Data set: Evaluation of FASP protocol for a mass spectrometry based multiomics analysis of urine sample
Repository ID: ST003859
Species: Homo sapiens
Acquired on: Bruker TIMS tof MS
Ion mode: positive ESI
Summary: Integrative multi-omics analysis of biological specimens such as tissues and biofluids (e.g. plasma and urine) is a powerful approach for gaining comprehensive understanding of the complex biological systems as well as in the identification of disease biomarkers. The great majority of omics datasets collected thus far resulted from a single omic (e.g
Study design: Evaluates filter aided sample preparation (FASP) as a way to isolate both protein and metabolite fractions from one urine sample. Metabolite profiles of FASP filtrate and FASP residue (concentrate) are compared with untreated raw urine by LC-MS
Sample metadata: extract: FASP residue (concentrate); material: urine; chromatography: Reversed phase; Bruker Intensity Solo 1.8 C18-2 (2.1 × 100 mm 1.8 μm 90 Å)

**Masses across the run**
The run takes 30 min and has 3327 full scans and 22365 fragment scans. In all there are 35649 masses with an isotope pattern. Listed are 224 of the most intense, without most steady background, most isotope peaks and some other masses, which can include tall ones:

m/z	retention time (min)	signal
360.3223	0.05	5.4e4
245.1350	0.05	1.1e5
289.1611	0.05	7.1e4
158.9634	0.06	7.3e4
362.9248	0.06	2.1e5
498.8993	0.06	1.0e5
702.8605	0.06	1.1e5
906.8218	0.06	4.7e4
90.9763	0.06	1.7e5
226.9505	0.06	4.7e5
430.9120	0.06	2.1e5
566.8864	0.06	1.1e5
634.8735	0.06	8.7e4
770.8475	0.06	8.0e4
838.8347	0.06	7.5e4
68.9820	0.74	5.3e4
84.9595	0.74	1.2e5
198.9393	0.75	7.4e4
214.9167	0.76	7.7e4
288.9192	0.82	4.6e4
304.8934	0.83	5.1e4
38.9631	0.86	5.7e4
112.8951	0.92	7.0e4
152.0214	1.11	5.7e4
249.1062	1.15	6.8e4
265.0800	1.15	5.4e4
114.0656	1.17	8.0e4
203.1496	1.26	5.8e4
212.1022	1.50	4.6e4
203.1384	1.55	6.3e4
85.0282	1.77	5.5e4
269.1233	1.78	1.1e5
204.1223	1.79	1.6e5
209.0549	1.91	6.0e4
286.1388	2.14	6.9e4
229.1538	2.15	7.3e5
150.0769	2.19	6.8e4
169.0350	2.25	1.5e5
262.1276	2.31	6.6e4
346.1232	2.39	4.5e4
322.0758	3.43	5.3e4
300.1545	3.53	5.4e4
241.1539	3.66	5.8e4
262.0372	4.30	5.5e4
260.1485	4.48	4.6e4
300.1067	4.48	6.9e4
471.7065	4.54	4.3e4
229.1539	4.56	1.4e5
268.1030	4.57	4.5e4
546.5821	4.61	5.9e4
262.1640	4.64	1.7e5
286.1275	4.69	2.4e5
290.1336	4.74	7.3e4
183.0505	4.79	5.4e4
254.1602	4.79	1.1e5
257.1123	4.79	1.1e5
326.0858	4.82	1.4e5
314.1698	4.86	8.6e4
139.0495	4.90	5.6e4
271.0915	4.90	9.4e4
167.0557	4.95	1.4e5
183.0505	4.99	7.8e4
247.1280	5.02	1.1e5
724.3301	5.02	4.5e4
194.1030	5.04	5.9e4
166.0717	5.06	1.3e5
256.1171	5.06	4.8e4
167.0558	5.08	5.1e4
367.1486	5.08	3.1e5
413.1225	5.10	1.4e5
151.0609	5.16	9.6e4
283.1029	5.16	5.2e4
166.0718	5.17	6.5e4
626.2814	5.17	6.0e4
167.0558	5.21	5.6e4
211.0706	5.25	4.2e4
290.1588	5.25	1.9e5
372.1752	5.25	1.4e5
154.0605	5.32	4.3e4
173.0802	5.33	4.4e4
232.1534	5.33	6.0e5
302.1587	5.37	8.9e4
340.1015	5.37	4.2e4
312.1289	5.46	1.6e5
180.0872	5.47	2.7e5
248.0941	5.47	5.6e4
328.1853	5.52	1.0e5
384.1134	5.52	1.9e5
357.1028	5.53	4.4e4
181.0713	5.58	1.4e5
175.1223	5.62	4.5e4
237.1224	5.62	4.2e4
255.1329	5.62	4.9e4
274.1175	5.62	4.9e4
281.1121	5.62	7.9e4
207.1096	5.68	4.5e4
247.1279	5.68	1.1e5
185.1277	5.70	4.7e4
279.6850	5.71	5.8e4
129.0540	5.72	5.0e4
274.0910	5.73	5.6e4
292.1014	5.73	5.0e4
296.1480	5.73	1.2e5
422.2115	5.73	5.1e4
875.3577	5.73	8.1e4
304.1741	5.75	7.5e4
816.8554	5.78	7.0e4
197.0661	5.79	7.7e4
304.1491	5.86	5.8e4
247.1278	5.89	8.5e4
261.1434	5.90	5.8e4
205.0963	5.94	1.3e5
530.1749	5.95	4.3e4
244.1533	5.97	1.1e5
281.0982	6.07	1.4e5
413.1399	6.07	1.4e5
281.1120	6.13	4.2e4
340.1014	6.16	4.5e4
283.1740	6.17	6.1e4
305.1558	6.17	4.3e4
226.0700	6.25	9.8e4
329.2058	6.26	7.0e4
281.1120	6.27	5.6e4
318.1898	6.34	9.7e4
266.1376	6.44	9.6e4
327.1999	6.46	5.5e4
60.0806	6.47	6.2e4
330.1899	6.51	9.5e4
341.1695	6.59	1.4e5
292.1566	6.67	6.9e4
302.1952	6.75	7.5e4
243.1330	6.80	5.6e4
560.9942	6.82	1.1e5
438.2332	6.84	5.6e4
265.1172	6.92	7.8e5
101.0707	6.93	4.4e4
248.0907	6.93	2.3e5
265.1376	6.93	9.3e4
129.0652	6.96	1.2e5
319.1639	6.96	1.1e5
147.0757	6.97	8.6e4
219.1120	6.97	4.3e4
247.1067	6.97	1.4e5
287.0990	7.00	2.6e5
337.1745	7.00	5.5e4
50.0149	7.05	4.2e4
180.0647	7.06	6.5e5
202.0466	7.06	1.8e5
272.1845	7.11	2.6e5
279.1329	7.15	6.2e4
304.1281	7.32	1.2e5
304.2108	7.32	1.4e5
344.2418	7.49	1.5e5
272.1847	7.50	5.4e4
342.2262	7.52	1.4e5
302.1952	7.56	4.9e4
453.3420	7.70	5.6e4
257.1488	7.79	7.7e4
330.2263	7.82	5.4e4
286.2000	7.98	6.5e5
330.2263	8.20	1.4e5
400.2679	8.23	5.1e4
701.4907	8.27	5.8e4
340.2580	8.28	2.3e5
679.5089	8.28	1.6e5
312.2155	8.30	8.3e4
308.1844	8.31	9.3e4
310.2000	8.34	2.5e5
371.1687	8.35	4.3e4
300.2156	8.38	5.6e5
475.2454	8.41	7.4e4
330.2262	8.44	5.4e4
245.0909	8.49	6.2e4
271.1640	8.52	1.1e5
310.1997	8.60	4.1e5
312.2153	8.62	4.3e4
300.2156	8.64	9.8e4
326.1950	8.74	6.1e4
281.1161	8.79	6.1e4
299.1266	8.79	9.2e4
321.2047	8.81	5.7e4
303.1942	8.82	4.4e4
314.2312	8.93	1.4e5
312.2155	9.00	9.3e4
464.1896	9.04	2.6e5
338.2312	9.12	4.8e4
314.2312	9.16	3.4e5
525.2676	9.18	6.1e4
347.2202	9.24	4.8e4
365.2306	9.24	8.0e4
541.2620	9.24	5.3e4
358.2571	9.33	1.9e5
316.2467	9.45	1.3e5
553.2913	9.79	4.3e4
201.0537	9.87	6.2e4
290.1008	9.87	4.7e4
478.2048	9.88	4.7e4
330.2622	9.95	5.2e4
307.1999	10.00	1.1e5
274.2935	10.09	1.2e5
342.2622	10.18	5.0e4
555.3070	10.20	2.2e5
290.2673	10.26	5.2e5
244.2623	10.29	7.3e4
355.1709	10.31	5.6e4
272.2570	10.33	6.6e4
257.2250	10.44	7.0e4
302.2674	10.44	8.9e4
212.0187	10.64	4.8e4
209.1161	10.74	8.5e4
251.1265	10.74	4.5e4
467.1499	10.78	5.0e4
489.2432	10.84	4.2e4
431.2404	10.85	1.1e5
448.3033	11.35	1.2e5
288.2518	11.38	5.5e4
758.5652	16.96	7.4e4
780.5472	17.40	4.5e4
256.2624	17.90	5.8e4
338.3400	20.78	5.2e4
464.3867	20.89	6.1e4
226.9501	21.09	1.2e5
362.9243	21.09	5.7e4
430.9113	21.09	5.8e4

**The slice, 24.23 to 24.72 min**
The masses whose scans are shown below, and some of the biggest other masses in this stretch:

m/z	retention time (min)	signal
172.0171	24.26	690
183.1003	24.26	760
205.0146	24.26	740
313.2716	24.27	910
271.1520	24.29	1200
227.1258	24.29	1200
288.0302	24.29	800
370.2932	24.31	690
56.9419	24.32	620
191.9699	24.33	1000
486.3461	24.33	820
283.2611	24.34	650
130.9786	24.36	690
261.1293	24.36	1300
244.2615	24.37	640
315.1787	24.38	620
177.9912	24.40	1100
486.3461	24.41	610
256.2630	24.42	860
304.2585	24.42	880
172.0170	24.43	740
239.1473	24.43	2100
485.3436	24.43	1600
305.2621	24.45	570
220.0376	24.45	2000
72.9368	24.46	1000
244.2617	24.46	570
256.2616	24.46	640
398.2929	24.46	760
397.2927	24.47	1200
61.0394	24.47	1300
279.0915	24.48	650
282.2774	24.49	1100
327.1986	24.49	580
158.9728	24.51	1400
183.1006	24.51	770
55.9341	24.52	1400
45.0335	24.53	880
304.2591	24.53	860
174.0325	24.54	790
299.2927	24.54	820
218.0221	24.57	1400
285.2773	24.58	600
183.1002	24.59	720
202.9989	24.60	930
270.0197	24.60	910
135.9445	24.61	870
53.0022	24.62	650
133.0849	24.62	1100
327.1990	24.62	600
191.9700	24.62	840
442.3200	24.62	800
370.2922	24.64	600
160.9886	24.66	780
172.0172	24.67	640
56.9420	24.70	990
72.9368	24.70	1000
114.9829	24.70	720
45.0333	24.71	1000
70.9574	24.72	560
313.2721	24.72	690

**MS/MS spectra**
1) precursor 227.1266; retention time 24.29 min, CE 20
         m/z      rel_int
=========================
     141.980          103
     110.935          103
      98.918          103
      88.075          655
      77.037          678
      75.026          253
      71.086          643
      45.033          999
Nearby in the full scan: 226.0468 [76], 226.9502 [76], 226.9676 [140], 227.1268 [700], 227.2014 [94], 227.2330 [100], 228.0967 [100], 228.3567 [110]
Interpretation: Best ion formula, uncertain: C12H19O4+. Possibly formed in the source. Much of the strong signal is not assigned to this ion.

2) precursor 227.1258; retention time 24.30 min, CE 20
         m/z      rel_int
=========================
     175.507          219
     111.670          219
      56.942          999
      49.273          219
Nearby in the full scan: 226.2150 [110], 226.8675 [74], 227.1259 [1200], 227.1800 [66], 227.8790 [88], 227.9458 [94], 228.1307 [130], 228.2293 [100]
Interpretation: Best ion formula, uncertain: C12H19O4+. Possibly formed in the source. Much of the strong signal is not assigned to this ion.

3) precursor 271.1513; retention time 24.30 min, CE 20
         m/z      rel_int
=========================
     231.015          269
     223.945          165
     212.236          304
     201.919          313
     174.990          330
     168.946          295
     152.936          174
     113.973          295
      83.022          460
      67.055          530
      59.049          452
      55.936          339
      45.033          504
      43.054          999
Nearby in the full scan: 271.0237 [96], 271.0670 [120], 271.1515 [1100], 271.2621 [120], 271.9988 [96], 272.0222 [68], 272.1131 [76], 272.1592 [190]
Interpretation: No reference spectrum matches. No confident formula. Fragments with one fitting formula: 59.049 C3H7O+, 45.033 C2H5O+, 43.054 C3H7+.

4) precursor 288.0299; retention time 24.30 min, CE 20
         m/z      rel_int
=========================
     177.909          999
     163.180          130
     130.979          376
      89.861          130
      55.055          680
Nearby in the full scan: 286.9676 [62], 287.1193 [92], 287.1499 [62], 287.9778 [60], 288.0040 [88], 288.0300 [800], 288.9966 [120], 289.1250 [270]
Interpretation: Likely inorganic or metal-containing ion. Confidence 0.65.

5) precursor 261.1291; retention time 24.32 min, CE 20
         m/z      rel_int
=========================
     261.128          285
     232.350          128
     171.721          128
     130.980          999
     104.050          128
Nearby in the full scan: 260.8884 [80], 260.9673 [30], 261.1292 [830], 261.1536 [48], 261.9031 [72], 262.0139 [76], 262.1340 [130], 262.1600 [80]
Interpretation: Composition C10H22NaO6+; not identified further. Another ion of the same compound would help confirm this. Much of the strong signal is not assigned to this ion.

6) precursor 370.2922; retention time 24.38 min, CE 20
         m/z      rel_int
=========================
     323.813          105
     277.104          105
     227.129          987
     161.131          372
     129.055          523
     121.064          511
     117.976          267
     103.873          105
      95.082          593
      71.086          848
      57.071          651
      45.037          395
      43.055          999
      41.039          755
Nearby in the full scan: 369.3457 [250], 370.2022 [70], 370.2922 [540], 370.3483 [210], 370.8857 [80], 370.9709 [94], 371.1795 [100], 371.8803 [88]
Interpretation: Best ion formula, uncertain: C21H40NO4+. This scan alone may not settle the call. Confidence 0.84.
Assigned peaks: 41.039 C3H5+; 43.055 C3H7+; 71.086 C5H11+; 121.064 C8H9O+; 129.055 C6H9O3+

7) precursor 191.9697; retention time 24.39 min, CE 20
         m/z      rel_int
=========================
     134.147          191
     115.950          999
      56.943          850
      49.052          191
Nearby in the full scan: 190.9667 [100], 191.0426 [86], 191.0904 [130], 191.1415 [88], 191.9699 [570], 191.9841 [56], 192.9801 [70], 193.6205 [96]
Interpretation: Likely inorganic or metal-containing ion. Confidence 0.65.

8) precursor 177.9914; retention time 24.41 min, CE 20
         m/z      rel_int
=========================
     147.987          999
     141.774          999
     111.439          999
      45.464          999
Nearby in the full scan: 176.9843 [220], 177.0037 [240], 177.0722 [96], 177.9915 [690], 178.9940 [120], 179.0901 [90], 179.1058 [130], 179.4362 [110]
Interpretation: Likely inorganic or metal-containing ion. This scan alone may not settle the call. Confidence 0.78.

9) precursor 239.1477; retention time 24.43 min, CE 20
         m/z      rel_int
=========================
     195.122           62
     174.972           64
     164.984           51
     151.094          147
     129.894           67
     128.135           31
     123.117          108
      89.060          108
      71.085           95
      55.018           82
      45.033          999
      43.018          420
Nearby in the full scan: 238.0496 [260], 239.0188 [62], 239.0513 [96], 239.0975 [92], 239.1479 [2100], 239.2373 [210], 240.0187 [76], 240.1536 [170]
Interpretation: Likely formula C10H22O6 ([M+H]+, ion C10H23O6+). Confidence 0.93.
Possible structures for C10H22O6 [M+H]+ (probability): 0.24 pentaethylene glycol, OCCOCCOCCOCCOCCO; 0.76 none of these
Assigned peaks: 43.018 C2H3O+; 45.033 C2H5O+ (C8H18O5 lost); 55.018 C3H3O+; 71.085 C5H11+ (C5H12O6 lost); 89.060 C4H9O2+ (C6H14O4 lost); 123.117 C9H15+; 195.122 C8H19O5+ (C2H4O lost)

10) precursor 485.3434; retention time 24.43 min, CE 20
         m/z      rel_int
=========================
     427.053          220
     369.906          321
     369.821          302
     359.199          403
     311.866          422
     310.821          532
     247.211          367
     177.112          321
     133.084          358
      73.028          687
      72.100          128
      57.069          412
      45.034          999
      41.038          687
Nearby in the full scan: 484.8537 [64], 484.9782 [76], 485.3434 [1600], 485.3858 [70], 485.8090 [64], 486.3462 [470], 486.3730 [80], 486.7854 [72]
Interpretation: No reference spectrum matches. No confident formula. Fragments with one fitting formula: 73.028 C3H5O2+, 41.038 C3H5+.

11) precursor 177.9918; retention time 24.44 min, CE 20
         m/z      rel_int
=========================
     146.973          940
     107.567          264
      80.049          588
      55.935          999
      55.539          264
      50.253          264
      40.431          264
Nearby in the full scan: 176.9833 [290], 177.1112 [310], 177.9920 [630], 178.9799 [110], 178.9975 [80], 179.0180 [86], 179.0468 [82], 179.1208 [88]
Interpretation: Likely inorganic or metal-containing ion. This scan alone may not settle the call. Confidence 0.78.

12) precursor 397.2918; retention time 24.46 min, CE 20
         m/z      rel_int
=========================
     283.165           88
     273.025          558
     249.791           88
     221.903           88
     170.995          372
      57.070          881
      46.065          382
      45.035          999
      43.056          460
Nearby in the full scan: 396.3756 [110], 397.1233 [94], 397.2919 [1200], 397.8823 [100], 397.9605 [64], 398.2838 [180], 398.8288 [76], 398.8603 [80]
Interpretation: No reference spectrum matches. No confident formula. Fragments with one fitting formula: 57.070 C4H9+, 46.065 C2H8N+.

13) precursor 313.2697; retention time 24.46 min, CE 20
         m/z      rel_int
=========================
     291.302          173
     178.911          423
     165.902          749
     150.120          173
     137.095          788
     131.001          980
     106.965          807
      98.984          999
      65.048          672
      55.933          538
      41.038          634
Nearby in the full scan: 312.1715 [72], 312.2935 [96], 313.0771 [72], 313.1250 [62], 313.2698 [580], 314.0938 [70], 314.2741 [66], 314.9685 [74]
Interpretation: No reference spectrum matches. No confident formula. Fragments with one fitting formula: 41.038 C3H5+.

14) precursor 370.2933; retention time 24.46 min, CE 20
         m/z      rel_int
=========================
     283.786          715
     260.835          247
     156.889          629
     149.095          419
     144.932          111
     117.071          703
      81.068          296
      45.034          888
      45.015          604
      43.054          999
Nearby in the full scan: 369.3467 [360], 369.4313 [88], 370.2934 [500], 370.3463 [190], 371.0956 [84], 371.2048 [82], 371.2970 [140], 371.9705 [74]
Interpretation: Best ion formula, uncertain: C21H40NO4+.

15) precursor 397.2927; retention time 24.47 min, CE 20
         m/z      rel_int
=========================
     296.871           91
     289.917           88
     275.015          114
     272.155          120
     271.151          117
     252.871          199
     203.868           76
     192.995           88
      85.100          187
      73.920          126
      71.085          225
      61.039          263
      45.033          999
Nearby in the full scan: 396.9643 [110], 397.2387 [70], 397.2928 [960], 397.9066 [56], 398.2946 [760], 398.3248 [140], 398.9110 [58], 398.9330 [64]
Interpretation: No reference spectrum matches. No confident formula. Fragments with one fitting formula: 71.085 C5H11+, 45.033 C2H5O+.

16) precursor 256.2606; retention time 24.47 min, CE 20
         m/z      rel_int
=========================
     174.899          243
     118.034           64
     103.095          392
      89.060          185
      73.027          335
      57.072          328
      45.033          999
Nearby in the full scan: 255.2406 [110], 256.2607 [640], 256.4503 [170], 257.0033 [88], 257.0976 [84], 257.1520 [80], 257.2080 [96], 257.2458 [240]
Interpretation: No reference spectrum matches. No confident formula. Fragments with one fitting formula: 45.033 C2H5O+.

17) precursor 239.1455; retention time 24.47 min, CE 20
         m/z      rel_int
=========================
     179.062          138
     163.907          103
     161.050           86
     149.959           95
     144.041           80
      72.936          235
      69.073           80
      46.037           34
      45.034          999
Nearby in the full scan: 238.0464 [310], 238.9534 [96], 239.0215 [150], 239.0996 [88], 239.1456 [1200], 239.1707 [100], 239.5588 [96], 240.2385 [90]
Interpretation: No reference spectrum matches. Formula candidates: C14H23OS+ 0.09. Fragments with one fitting formula: 45.034 C2H5O+.

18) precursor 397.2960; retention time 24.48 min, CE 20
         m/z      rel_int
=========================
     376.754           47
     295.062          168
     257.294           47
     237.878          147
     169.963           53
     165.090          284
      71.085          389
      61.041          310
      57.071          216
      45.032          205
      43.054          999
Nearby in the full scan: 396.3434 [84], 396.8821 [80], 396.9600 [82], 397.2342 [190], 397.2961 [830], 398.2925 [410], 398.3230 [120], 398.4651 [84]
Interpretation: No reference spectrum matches. No confident formula. Fragments with one fitting formula: 71.085 C5H11+, 43.054 C3H7+.

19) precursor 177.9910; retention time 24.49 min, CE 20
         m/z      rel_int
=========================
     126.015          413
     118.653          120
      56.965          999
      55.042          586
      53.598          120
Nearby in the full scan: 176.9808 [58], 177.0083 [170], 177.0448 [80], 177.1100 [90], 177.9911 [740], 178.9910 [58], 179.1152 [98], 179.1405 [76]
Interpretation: Likely inorganic or metal-containing ion. This scan alone may not settle the call. Confidence 0.78.

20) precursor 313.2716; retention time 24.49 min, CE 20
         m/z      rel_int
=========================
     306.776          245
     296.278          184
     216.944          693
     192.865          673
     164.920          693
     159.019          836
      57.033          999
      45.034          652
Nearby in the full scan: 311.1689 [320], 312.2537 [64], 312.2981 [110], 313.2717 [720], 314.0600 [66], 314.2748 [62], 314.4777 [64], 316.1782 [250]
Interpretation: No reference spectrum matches. No confident formula. Fragments with one fitting formula: 57.033 C3H5O+, 45.034 C2H5O+.

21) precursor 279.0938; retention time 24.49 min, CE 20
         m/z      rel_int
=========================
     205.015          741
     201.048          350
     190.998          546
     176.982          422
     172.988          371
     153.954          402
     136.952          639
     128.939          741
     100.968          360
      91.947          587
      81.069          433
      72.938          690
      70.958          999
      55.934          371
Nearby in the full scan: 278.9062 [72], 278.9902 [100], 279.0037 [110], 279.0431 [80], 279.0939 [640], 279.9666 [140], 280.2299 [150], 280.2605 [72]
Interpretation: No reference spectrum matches. No confident formula. Mass differences fit C6H6 to 201.048. Fragments with one fitting formula: 81.069 C6H9+.

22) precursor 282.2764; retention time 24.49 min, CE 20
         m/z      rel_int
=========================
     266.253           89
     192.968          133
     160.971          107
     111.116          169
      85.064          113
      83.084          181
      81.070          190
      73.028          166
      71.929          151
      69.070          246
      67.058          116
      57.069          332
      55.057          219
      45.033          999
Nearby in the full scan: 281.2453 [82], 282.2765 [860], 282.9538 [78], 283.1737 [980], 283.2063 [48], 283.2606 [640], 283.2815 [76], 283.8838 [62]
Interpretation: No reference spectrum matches. No confident formula. Fragments with one fitting formula: 111.116 C8H15+, 81.070 C6H9+, 73.028 C3H5O2+, 69.070 C5H9+, 57.069 C4H9+, 45.033 C2H5O+.

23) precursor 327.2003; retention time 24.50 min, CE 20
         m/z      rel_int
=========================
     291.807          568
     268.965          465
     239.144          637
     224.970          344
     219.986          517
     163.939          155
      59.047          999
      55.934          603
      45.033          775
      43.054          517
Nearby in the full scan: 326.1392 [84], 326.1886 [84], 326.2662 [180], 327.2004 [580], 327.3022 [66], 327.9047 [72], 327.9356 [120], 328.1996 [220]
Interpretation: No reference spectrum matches. No confident formula. Fragments with one fitting formula: 45.033 C2H5O+, 43.054 C3H7+.

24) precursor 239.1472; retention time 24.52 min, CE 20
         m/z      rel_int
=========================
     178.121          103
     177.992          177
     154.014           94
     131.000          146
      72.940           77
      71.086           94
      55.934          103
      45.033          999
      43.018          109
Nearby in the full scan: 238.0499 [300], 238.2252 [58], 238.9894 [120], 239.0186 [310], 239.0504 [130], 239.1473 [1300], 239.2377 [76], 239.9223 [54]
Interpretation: Likely formula C10H22O6 ([M+H]+, ion C10H23O6+). This scan alone may not settle the call. Confidence 0.91.
Possible structures for C10H22O6 [M+H]+ (probability): 0.46 pentaethylene glycol, OCCOCCOCCOCCOCCO; 0.54 none of these
Assigned peaks: 43.018 C2H3O+; 45.033 C2H5O+ (C8H18O5 lost)

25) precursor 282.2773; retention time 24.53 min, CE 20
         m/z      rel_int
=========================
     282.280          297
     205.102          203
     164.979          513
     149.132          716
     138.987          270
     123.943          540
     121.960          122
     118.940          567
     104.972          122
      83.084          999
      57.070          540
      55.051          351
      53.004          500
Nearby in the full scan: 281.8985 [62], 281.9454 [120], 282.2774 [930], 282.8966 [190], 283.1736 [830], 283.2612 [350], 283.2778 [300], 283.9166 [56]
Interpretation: Best ion formula, uncertain: C18H36NO+. This scan alone may not settle the call. Much of the strong signal is not assigned to this ion.

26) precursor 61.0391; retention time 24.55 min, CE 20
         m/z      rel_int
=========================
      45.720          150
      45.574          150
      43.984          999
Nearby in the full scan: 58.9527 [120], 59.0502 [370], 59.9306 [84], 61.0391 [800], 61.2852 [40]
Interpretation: Best ion formula, uncertain: CH5N2O+. This scan alone may not settle the call. Much of the strong signal is not assigned to this ion.

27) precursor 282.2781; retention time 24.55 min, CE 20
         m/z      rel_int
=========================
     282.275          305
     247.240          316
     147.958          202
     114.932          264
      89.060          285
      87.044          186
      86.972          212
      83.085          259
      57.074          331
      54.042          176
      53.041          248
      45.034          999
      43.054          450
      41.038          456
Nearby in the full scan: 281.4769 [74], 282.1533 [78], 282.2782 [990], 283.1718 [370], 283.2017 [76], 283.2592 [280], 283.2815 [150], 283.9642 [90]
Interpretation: Composition C18H36NO+; not identified further. Confidence 0.91.
Assigned peaks: 41.038 C3H5+; 43.054 C3H7+; 45.034 C2H5O+; 83.085 C6H11+ (C12H25NO lost); 247.240 C18H31+ (H2O + NH3 lost); 282.275 precursor

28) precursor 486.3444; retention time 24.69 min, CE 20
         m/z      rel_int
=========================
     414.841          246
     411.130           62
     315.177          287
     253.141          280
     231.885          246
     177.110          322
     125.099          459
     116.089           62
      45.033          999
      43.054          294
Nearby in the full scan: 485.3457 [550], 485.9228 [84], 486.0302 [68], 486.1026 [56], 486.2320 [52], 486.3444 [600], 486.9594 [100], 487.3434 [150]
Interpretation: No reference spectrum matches. No confident formula. Fragments with one fitting formula: 45.033 C2H5O+, 43.054 C3H7+.

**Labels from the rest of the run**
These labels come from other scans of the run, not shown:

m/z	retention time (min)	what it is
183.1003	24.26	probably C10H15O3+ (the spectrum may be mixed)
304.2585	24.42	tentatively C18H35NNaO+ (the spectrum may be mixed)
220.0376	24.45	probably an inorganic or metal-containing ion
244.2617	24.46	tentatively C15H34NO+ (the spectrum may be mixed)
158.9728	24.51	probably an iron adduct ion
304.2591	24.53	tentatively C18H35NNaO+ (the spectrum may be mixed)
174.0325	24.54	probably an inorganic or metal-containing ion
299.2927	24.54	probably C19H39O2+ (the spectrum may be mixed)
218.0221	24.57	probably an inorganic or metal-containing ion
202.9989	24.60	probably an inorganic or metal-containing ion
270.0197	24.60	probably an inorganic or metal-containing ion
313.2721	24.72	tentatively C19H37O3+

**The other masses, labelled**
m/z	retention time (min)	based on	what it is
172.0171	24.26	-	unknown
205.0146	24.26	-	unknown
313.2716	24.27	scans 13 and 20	unknown
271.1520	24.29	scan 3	unknown
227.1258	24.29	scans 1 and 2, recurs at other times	tentatively C12H19O4+ (the spectrum may be mixed) (perhaps background, or a peak's tail)
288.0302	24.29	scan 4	probably an inorganic or metal-containing ion
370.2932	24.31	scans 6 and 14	tentatively C21H40NO4+
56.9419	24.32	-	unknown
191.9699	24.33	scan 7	probably an inorganic or metal-containing ion
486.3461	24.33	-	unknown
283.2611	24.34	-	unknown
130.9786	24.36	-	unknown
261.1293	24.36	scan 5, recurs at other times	probably C10H22NaO6+ (the spectrum may be mixed) (perhaps background, or a peak's tail)
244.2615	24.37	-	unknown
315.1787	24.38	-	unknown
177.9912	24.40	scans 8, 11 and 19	probably an inorganic or metal-containing ion
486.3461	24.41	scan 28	unknown
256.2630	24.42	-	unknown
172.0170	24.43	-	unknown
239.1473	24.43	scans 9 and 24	probably C10H22O6 [M+H]+
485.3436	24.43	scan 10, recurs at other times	unknown (perhaps background, or a peak's tail)
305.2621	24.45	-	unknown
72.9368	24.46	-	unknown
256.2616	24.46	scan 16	unknown
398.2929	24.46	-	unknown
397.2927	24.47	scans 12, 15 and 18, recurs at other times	unknown (perhaps background, or a peak's tail)
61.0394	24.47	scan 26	tentatively CH5N2O+ (the spectrum may be mixed)
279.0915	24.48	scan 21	unknown
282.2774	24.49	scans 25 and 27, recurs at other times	tentatively C18H36NO+ (the spectrum may be mixed) (perhaps background, or a peak's tail)
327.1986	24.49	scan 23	unknown
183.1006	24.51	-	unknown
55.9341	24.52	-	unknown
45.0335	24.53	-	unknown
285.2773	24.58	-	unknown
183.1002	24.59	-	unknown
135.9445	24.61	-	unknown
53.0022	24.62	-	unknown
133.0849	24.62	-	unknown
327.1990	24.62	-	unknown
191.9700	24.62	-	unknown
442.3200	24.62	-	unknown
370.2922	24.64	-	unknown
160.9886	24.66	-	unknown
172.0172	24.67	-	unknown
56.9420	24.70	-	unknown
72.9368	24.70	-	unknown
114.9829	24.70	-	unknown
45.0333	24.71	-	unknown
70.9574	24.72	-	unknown